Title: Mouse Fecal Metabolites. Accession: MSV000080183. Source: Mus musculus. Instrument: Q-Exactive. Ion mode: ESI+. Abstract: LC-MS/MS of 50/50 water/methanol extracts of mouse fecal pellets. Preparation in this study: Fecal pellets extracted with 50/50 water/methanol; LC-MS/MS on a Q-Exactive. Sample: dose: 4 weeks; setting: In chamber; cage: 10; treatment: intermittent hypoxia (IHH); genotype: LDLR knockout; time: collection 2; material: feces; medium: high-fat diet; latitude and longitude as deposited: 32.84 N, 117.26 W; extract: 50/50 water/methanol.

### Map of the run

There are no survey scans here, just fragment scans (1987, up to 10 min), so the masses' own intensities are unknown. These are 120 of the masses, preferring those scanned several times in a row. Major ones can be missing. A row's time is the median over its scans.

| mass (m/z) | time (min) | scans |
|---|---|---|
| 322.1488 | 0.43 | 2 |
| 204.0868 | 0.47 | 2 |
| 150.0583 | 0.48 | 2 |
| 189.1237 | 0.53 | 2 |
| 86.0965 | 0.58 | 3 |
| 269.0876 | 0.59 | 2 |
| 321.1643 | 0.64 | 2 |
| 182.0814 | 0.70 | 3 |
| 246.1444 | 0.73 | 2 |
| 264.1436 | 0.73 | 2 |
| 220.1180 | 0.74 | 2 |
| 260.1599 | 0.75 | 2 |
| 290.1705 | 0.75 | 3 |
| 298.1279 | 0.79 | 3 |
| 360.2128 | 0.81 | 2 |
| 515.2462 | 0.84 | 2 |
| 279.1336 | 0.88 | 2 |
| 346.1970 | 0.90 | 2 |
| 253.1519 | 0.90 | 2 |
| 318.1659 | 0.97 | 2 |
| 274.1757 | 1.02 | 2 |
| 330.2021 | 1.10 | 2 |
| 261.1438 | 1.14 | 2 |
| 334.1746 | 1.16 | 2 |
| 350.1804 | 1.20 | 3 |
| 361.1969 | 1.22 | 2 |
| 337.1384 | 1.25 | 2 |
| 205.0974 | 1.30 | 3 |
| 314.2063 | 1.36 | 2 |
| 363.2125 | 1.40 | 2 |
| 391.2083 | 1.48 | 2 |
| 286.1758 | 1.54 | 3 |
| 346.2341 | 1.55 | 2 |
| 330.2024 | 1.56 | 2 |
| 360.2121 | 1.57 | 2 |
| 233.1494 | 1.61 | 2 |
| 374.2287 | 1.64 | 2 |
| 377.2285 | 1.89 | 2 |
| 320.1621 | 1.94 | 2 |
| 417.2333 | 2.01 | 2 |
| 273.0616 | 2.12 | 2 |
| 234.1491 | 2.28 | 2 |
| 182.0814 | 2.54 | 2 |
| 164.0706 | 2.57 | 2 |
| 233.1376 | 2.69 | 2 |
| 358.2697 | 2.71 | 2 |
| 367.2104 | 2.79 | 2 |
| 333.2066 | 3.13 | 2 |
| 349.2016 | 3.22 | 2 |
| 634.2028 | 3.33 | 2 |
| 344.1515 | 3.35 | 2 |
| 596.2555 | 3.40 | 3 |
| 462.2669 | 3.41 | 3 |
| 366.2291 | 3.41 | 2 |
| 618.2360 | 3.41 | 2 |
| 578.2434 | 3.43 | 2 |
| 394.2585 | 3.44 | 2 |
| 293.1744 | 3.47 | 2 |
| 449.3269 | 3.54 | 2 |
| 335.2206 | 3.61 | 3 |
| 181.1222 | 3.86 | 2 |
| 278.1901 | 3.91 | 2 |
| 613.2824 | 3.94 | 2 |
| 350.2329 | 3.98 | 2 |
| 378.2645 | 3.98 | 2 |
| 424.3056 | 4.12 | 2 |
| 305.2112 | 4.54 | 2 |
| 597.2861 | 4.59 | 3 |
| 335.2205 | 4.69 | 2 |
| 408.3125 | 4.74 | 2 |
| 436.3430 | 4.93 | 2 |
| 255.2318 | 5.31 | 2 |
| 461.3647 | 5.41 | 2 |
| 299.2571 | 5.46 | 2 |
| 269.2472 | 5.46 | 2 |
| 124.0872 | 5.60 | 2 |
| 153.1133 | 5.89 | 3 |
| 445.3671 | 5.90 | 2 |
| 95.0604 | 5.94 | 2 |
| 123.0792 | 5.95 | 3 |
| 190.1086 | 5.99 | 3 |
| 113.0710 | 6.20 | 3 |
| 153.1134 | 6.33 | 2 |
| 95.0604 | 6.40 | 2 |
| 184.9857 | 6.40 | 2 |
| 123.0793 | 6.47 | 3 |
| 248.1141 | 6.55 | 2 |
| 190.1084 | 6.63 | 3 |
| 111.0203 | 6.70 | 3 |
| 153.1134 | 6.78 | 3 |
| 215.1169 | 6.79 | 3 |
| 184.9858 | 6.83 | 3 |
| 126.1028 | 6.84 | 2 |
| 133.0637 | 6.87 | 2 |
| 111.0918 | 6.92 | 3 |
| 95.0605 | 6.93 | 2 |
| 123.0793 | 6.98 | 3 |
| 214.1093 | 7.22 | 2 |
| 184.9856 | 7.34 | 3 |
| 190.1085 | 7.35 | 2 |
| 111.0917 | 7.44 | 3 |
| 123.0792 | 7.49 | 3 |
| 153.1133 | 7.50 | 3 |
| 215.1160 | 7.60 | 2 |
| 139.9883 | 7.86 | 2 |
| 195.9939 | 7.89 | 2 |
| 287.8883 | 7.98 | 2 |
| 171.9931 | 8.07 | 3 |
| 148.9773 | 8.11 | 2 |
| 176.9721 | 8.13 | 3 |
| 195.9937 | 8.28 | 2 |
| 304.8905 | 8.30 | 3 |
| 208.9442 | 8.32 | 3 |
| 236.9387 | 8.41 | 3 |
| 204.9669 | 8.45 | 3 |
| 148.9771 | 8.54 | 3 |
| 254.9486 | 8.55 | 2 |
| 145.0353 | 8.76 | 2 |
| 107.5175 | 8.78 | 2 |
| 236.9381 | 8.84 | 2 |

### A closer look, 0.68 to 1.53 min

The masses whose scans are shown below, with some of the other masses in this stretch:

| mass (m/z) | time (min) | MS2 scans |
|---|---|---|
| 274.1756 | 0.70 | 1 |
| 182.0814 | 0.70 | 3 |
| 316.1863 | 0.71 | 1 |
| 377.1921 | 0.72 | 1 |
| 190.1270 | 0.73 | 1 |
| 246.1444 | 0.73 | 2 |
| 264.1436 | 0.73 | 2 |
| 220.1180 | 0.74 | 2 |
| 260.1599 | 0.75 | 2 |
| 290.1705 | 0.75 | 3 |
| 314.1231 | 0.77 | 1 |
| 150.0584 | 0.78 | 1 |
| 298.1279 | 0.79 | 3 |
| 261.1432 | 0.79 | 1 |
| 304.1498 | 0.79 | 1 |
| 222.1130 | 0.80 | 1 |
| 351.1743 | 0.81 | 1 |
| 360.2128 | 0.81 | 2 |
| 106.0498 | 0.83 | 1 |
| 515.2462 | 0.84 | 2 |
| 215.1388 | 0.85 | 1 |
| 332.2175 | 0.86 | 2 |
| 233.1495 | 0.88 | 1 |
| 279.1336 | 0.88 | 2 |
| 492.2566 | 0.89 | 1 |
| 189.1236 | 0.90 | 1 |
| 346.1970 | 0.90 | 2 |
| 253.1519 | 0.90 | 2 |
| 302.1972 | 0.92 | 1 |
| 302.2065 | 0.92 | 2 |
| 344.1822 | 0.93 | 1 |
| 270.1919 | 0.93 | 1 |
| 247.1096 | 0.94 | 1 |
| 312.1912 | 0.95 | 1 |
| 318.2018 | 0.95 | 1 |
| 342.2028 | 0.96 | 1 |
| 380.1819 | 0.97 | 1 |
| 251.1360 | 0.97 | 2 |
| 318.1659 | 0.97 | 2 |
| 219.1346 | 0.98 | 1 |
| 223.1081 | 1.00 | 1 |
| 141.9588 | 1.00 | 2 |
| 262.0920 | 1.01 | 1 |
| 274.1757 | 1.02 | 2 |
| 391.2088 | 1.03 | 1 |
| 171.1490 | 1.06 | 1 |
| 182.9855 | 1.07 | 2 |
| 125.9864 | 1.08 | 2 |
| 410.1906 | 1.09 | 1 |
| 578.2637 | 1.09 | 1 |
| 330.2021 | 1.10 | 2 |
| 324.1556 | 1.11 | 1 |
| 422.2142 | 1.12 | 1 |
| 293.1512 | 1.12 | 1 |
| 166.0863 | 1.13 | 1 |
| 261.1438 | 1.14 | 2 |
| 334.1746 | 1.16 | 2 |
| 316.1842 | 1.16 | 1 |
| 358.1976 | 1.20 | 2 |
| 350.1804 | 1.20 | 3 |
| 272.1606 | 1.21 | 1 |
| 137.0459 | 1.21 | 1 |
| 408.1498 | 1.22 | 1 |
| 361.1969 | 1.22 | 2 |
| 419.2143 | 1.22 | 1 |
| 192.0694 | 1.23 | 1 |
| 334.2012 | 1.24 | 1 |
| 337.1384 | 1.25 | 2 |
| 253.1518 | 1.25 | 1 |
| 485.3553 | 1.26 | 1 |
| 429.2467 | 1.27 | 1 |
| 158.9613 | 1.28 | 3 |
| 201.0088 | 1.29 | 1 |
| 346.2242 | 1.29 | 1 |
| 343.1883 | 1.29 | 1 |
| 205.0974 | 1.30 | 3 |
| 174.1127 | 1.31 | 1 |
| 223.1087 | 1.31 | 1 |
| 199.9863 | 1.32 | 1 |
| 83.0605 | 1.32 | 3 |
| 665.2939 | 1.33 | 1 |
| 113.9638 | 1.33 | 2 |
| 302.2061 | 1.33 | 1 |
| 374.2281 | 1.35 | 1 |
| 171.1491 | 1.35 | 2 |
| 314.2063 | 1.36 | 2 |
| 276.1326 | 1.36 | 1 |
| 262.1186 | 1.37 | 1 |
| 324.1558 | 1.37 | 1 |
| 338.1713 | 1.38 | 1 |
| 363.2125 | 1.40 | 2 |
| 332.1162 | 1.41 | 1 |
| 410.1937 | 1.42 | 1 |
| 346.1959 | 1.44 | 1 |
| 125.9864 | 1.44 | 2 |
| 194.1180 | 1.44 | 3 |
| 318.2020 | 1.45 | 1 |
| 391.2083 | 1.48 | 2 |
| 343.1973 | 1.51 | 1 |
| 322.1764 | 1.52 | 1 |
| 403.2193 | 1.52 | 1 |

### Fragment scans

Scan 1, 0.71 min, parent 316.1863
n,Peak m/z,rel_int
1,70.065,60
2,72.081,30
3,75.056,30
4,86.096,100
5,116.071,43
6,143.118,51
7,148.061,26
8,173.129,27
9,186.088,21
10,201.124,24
Ion formula probably C14H26N3O5+. Class: Carboxylic acids and derivatives.
Chance of each structure for C14H25N3O5 [M+H]+: Leu-Ser-Pro, CC(C)CC(N)C(=O)NC(CO)C(=O)N1CCCC1C(=O)O (0.22); Ser-Leu-Pro, CC(C)CC(NC(=O)C(N)CO)C(=O)N1CCCC1C(=O)O (0.13); Ser-Ile-Pro, CCC(C)C(NC(=O)C(N)CO)C(=O)N1CCCC1C(=O)O (0.05); not listed (0.60)

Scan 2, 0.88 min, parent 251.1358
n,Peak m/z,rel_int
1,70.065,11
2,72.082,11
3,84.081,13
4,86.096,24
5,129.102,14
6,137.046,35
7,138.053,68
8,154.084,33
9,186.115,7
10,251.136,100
C11H20N2NaO3+; most likely C11H20N2O3 as [M+Na]+. No structure assigned. Class: Carboxylic acids and derivatives. A better scan would help confirm this.

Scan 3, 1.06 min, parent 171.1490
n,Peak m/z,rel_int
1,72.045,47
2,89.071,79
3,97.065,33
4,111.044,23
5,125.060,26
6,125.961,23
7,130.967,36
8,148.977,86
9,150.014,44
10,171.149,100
Ion formula C9H19N2O+; adduct and structure open.

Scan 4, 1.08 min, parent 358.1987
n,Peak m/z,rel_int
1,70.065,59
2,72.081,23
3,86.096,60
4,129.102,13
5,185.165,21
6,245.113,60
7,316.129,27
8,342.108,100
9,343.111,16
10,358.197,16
Peaks explained: 245.113 C10H17N2O5+, 86.096 C5H12N+, 72.081 C4H10N+, 70.065 C4H8N+. C16H28N3O6+; most likely C16H27N3O6 as [M+H]+. No structure assigned.

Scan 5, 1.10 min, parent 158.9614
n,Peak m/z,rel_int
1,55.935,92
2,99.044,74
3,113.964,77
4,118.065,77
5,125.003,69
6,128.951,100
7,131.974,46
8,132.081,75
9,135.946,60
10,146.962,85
Likely salt cluster ion.

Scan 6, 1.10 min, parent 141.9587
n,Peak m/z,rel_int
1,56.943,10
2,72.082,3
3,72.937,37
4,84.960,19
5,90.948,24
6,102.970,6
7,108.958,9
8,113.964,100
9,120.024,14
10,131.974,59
Likely inorganic or metal-containing ion.

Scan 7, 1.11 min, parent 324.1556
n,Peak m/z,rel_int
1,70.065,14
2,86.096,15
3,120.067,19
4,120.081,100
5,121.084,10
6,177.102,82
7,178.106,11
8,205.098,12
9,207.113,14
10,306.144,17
Precursor loses H2O to 306.144. Peaks explained: 306.144 C15H20N3O4+, 177.102 C10H13N2O+, 120.081 C8H10N+. Tentatively Gly-Phe-Thr, CC(O)C(NC(=O)C(Cc1ccccc1)NC(=O)CN)C(=O)O or a related isomer (C15H21N3O5, [M+H]+).

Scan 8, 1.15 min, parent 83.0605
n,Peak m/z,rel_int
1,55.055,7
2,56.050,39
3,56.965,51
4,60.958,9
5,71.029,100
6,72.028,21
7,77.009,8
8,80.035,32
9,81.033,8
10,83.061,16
Precursor loses HCN to 56.050. Ion formula probably C4H7N2+. This spectrum alone may not be enough to confirm it. Some main peaks are unassigned, so the spectrum may be mixed.

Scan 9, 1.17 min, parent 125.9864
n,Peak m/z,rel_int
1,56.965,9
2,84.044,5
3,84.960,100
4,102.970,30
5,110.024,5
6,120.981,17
Reads as calcium adduct ion (CaC3H4NO2+).

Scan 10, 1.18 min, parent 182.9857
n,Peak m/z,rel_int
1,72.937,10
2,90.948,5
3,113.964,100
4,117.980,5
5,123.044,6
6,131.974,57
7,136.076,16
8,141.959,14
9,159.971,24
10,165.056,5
Likely inorganic or metal-containing ion.

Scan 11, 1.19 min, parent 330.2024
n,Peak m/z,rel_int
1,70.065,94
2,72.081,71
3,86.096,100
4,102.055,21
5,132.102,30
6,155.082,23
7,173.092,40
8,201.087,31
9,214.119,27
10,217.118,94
C15H28N3O5+; most likely C15H27N3O5 as [M+H]+. No structure assigned.

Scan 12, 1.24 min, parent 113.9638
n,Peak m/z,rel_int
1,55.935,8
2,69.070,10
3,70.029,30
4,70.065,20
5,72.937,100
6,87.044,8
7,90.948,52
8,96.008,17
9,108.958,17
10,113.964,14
Reads as iron adduct ion (FeC2H4NO+).

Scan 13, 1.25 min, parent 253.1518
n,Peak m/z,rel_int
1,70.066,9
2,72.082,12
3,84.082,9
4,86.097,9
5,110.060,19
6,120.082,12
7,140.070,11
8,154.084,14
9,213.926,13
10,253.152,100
Fragments: 154.084 C6H13NNaO2+, 140.070 C7H10NO2+, 110.060 C6H8NO+, 72.082 C4H10N+. C11H22N2NaO3+; most likely C11H22N2O3 as [M+Na]+. No structure assigned. Class: Carboxylic acids and derivatives.

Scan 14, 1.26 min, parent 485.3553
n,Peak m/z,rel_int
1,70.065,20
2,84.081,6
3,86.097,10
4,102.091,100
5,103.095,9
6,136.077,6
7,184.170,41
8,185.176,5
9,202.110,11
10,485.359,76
Tentatively CC1(C)CC(OC(=O)CCC(=O)OC2CC(C)(C)N(CCO)C(C)(C)C2)CC(C)(C)N1CCO or a related isomer (C26H48N2O6, [M+H]+).
Chance of each structure for C26H48N2O6 [M+H]+: CC1(C)CC(OC(=O)CCC(=O)OC2CC(C)(C)N(CCO)C(C)(C)C2)CC(C)(C)N1CCO (0.37); CCON1C(C)(C)CC(OC(=O)CCC(=O)OC2CC(C)(C)N(OCC)C(C)(C)C2)CC1(C)C (0.05); not listed (0.58)

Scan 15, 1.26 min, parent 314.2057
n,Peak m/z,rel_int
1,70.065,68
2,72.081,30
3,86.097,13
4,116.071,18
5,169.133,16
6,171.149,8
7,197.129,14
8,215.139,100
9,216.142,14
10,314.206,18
C15H28N3O4+; most likely C15H27N3O4 as [M+H]+. No structure assigned.

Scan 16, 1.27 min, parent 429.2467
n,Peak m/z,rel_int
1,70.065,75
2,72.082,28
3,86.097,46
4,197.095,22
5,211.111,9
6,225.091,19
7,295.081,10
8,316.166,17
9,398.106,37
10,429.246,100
Ion formula probably C18H33N6O6+. A better scan would help confirm this.

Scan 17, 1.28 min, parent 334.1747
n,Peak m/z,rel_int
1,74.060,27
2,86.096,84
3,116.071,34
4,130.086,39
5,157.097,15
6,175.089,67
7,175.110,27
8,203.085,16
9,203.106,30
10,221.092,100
Ion formula probably C17H24N3O4+. A better scan would help confirm this.
Chance of each structure for C17H23N3O4 [M+H]+: CC(C)CC(NC(=O)C(N)CC1C(=O)Nc2ccccc21)C(=O)O (0.09); CC(C)CC(N)C(=O)NC(CC1C(=O)Nc2ccccc21)C(=O)O (in silico) (0.05); not listed (0.86)

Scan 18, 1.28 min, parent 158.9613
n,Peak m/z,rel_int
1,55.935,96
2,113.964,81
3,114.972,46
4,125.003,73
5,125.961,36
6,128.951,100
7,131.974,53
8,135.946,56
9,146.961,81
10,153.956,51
Likely salt cluster ion.

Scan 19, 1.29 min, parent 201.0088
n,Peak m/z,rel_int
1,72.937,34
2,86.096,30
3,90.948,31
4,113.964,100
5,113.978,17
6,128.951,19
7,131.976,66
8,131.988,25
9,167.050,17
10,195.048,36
Likely inorganic or metal-containing ion.

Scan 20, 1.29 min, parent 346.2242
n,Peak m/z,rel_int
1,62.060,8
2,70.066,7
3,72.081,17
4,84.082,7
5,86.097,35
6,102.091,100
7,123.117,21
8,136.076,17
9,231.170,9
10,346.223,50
By mass alone: 123.117 C9H15+, 86.097 C5H12N+, 84.082 C5H10N+, 72.081 C4H10N+, 62.060 C2H8NO+. Commonly read as 86.097 (leucine or isoleucine immonium), though other structures fit. Ranked ion formulas (unconfirmed): C17H32NO6+, score 0.11.

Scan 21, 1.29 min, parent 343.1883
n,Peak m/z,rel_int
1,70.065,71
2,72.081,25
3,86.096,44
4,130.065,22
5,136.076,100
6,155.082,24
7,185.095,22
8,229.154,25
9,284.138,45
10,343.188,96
C17H23N6O2+; most likely C17H22N6O2 as [M+H]+. No structure assigned. A better scan would help confirm this.
Chance of each structure for C17H22N6O2 [M+H]+: NC(N)=NCCCC1NC(=O)C(Cc2c[nH]c3ccccc23)NC1=O (0.40); not listed (0.60)

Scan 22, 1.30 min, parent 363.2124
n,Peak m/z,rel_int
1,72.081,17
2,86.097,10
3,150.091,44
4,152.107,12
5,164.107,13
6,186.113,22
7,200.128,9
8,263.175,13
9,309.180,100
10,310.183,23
Precursor loses 3 H2O to 309.180. C16H31N2O7+; most likely C16H30N2O7 as [M+H]+. No structure assigned.

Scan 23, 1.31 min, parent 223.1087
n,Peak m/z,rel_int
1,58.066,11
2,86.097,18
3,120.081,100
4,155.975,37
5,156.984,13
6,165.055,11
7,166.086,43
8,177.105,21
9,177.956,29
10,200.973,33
[M+H]+ of C11H14N2O3; probably Glycyl-phenylalanine, NCC(=O)NC(Cc1ccccc1)C(=O)O or a near isomer. Class: Carboxylic acids and derivatives.

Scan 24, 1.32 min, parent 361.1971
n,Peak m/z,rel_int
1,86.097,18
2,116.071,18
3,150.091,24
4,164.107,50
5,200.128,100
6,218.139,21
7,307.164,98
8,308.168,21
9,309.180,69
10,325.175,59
Precursor loses 2 H2O to 325.175, 3 H2O to 307.164. C16H29N2O7+; most likely C16H28N2O7 as [M+H]+. No structure assigned.

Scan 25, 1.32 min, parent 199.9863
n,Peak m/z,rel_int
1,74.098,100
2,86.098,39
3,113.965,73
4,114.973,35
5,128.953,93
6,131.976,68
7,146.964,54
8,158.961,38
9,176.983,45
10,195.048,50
Likely inorganic or metal-containing ion.

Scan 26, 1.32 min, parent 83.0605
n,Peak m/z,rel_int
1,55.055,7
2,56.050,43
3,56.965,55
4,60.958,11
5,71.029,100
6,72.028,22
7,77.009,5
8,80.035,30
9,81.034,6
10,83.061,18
Precursor loses HCN to 56.050. Ion formula probably C4H7N2+. This spectrum alone may not be enough to confirm it. Some main peaks are unassigned, so the spectrum may be mixed.

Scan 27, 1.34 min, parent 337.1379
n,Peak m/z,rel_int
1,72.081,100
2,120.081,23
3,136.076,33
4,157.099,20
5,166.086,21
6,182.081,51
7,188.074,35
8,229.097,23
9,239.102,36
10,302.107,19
C16H21N2O6+; most likely C16H20N2O6 as [M+H]+. No structure assigned. Class: Carboxylic acids and derivatives. A better scan would help confirm this.

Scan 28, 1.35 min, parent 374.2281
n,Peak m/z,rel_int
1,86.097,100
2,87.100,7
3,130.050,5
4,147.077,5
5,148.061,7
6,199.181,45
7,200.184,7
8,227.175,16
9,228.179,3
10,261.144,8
C17H32N3O6+; most likely C17H31N3O6 as [M+H]+. No structure assigned.
Chance of each structure for C17H31N3O6 [M+H]+: Leu-Leu-Glu, CC(C)CC(N)C(=O)NC(CC(C)C)C(=O)NC(CCC(=O)O)C(=O)O (0.11); Ile-Leu-Glu, CCC(C)C(N)C(=O)NC(CC(C)C)C(=O)NC(CCC(=O)O)C(=O)O (0.06); Ile-Ile-Glu, CCC(C)C(N)C(=O)NC(C(=O)NC(CCC(=O)O)C(=O)O)C(C)CC (0.04); not listed (0.79)

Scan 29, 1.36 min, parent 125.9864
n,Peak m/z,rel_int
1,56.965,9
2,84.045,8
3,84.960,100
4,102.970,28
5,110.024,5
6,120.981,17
Reads as calcium adduct ion (CaC3H4NO2+).

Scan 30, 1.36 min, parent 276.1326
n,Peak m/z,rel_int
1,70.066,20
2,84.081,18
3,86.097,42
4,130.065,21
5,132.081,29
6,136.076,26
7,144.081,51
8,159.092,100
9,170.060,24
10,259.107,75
Precursor loses NH3 to 259.107. Tentatively tryptophylalanine, CC(NC(=O)C(N)Cc1c[nH]c2ccccc12)C(=O)O or a related isomer (C14H17N3O3, [M+H]+). Class: Carboxylic acids and derivatives.

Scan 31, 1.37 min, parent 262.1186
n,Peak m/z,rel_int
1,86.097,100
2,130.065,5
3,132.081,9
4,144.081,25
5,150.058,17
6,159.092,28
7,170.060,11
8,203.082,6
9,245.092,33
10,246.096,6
Precursor loses NH3 to 245.092. [M+H]+ of C13H15N3O3; probably Trp-gly, NC(Cc1c[nH]c2ccccc12)C(=O)NCC(=O)O or a near isomer. Class: Carboxylic acids and derivatives.

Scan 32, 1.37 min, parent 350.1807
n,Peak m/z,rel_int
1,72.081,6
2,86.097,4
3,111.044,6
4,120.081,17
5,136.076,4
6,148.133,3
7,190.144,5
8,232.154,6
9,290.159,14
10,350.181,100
Precursor loses C2H4O2 to 290.159. Ion formula probably C15H28NO8+.

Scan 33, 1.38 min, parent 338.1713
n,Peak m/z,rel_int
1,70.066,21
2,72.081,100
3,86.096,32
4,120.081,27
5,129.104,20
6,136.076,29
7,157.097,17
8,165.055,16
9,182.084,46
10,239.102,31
Tentatively Val-Gly-Tyr, CC(C)C(N)C(=O)NCC(=O)NC(Cc1ccc(O)cc1)C(=O)O or a related isomer (C16H23N3O5, [M+H]+).
Chance of each structure for C16H23N3O5 [M+H]+: Val-Gly-Tyr, CC(C)C(N)C(=O)NCC(=O)NC(Cc1ccc(O)cc1)C(=O)O (0.34); Gly-Val-Tyr, CC(C)C(NC(=O)CN)C(=O)NC(Cc1ccc(O)cc1)C(=O)O (0.08); not listed (0.58)

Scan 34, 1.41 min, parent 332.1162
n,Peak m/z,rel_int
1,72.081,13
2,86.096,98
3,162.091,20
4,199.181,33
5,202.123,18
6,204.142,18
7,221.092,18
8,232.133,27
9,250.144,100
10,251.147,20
By mass alone: 86.096 C5H12N+, 72.081 C4H10N+. Commonly read as 86.096 (leucine or isoleucine immonium), though other structures fit.

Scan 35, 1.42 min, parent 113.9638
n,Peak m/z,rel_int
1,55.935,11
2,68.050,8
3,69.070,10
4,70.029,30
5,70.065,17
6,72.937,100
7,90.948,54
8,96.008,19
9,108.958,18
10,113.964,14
Reads as iron adduct ion (FeC2H4NO+).

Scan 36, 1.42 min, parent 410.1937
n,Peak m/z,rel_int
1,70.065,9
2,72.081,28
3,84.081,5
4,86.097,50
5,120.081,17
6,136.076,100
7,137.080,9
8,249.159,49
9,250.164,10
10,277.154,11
C19H28N3O7+; most likely C19H27N3O7 as [M+H]+. No structure assigned. Class: Polypeptides.
Chance of each structure for C19H27N3O7 [M+H]+: Leu-Tyr-Asp, CC(C)CC(N)C(=O)NC(Cc1ccc(O)cc1)C(=O)NC(CC(=O)O)C(=O)O (0.25); Ile-Tyr-Asp, CCC(C)C(N)C(=O)NC(Cc1ccc(O)cc1)C(=O)NC(CC(=O)O)C(=O)O (0.06); not listed (0.69)

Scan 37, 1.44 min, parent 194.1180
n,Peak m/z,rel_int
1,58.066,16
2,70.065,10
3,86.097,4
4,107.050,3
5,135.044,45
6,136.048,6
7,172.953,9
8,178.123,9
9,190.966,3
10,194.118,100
Precursor loses C3H9N to 135.044. Peaks explained: 135.044 C8H7O2+, 70.065 C4H8N+, 58.066 C3H8N+. C11H16NO2+; most likely C11H15NO2 as [M+H]+. No structure assigned.

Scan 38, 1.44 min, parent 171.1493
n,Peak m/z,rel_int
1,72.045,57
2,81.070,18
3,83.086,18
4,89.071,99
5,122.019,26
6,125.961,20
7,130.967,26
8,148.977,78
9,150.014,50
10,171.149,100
Tentatively 3-Cyclohexyl-1,1-dimethylurea, CN(C)C(=O)NC1CCCCC1 or a related isomer (C9H18N2O, [M+H]+).

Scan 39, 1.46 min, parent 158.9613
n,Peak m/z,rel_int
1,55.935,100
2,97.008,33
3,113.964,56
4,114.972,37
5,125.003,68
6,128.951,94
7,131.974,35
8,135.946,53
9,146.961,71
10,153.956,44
Likely salt cluster ion.

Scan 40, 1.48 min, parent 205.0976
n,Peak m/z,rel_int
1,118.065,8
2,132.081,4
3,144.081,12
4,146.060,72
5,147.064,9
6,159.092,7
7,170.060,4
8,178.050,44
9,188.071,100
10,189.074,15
Precursor loses NH3 to 188.071. Likely Tryptophan, NC(Cc1c[nH]c2ccccc12)C(=O)O (C11H12N2O2, [M+H]+). Class: Indoles and derivatives.
Chance of each structure for C11H12N2O2 [M+H]+: Tryptophan, NC(Cc1c[nH]c2ccccc12)C(=O)O (0.88); not listed (0.12)

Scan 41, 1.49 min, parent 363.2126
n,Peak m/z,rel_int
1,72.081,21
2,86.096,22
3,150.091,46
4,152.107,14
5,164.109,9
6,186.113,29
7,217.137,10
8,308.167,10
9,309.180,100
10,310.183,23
Precursor loses 3 H2O to 309.180. C16H31N2O7+; most likely C16H30N2O7 as [M+H]+. No structure assigned.

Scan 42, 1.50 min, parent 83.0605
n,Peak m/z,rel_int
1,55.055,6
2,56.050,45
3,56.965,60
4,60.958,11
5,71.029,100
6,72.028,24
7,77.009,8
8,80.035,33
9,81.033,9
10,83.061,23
Precursor loses HCN to 56.050. Ion formula probably C4H7N2+. This spectrum alone may not be enough to confirm it. Some main peaks are unassigned, so the spectrum may be mixed.

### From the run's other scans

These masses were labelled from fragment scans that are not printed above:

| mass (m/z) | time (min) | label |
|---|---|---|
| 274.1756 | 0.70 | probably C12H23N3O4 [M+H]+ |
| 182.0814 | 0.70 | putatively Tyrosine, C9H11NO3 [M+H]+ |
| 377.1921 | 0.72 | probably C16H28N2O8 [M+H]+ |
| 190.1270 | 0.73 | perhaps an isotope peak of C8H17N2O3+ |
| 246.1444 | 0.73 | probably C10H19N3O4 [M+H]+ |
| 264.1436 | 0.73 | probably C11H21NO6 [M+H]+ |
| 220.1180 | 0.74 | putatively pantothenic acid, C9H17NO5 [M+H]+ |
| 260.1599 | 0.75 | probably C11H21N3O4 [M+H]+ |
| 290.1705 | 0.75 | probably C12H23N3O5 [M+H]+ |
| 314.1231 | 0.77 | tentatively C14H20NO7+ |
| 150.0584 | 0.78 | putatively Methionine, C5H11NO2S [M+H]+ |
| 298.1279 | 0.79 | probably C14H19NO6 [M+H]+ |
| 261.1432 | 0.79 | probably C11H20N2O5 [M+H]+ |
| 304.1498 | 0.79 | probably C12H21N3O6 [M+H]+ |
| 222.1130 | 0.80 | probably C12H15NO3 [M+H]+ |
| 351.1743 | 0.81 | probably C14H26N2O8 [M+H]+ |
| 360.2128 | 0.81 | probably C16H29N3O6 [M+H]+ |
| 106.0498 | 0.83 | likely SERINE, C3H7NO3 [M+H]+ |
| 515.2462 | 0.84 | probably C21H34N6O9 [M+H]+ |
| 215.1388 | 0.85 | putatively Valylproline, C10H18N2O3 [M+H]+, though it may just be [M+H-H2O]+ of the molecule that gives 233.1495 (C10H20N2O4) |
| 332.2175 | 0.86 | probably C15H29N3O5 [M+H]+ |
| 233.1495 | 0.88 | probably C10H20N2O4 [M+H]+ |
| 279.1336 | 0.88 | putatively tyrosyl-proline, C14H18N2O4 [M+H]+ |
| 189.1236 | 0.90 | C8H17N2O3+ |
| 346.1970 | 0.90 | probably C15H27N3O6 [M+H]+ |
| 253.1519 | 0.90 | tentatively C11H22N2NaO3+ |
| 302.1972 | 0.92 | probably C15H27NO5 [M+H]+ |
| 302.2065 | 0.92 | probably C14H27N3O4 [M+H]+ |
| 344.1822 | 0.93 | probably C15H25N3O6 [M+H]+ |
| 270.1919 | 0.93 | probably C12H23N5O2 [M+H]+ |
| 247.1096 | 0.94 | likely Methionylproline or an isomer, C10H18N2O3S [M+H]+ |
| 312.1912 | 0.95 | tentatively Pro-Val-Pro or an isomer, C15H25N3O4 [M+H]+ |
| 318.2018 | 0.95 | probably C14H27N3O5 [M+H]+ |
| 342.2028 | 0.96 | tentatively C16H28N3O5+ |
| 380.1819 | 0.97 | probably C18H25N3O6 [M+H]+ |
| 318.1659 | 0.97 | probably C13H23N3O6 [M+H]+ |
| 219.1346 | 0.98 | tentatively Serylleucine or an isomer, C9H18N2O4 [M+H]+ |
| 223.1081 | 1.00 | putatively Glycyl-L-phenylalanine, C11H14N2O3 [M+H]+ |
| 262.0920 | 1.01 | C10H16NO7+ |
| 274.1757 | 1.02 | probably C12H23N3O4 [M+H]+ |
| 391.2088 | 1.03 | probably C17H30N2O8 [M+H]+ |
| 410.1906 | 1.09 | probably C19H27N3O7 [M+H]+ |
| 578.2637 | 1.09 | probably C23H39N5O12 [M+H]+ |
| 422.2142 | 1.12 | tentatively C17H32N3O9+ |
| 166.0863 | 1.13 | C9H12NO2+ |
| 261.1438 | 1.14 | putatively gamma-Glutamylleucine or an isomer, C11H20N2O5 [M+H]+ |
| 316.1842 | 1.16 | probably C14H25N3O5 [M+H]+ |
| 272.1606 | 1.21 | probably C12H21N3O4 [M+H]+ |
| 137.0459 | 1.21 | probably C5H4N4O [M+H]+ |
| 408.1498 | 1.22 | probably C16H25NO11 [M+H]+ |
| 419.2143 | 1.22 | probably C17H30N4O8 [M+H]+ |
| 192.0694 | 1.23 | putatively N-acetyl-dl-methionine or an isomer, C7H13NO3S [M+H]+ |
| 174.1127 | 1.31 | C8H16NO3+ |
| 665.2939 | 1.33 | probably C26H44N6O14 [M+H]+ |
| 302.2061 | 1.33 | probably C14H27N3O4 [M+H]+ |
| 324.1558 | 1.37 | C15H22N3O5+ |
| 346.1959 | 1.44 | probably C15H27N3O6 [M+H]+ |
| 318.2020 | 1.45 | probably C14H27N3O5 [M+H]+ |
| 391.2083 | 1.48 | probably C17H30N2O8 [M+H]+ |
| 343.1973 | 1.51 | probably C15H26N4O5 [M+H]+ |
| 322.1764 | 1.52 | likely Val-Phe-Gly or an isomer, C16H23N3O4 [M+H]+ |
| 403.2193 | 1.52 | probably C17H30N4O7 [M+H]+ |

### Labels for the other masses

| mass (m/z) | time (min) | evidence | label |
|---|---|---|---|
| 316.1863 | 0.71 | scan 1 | tentatively C14H26N3O5+ |
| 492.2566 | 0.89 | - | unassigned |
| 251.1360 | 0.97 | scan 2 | probably C11H20N2O3 [M+Na]+ |
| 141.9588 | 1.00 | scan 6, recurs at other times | probably an inorganic or metal-containing ion (perhaps background, or a peak's tail) |
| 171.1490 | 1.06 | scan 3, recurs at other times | probably C9H19N2O+ (perhaps background, or a peak's tail) |
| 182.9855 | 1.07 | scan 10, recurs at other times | probably an inorganic or metal-containing ion (perhaps background, or a peak's tail) |
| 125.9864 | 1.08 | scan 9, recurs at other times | probably a calcium adduct ion (perhaps background, or a peak's tail) |
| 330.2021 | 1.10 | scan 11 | probably C15H27N3O5 [M+H]+ |
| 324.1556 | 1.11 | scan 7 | tentatively Gly-Phe-Thr or an isomer, C15H21N3O5 [M+H]+ |
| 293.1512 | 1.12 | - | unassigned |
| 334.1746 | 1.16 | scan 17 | tentatively C17H24N3O4+ |
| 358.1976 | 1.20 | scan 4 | probably C16H27N3O6 [M+H]+ |
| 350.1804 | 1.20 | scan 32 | tentatively C15H28NO8+ |
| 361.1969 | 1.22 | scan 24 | probably C16H28N2O7 [M+H]+ |
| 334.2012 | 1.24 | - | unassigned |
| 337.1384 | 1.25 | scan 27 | probably C16H20N2O6 [M+H]+ |
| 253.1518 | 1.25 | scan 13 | probably C11H22N2O3 [M+Na]+ |
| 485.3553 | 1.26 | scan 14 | tentatively CC1(C)CC(OC(=O)CCC(=O)OC2CC(C)(C)N(CCO)C(C)(C)C2)CC(C)(C)N1CCO or an isomer, C26H48N2O6 [M+H]+, usually a lab contaminant |
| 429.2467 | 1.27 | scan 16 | tentatively C18H33N6O6+ |
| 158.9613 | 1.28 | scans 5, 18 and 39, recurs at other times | probably a salt cluster ion (perhaps background, or a peak's tail) |
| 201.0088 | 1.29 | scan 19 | probably an inorganic or metal-containing ion |
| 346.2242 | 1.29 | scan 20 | unassigned |
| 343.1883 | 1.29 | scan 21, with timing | probably C17H22N6O2 [M+H]+, though it may just be [M+H-H2O]+ of the molecule that gives 361.1969 (C16H28N2O7) |
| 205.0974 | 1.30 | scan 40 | likely Tryptophan, C11H12N2O2 [M+H]+ |
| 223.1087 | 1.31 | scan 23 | likely Glycyl-phenylalanine or an isomer, C11H14N2O3 [M+H]+ |
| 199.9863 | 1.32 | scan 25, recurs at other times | probably an inorganic or metal-containing ion (perhaps background, or a peak's tail) |
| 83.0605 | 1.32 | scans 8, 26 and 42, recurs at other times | tentatively C4H7N2+ (the spectrum may be mixed) (perhaps background, or a peak's tail) |
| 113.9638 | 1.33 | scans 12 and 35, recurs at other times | probably an iron adduct ion (perhaps background, or a peak's tail) |
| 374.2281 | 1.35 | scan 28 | probably C17H31N3O6 [M+H]+ |
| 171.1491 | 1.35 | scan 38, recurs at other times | tentatively 3-Cyclohexyl-1,1-dimethylurea or an isomer, C9H18N2O [M+H]+ (perhaps background, or a peak's tail) |
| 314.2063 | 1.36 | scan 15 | probably C15H27N3O4 [M+H]+ |
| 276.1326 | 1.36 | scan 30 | tentatively tryptophylalanine or an isomer, C14H17N3O3 [M+H]+ |
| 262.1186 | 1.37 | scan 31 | likely Trp-gly or an isomer, C13H15N3O3 [M+H]+ |
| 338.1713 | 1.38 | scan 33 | tentatively Val-Gly-Tyr or an isomer, C16H23N3O5 [M+H]+ |
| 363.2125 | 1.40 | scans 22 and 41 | probably C16H30N2O7 [M+H]+ |
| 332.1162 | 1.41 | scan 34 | unassigned |
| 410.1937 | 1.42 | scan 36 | probably C19H27N3O7 [M+H]+ |
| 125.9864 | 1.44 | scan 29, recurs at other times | probably a calcium adduct ion (perhaps background, or a peak's tail) |
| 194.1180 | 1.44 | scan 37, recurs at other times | probably C11H15NO2 [M+H]+ (perhaps background, or a peak's tail) |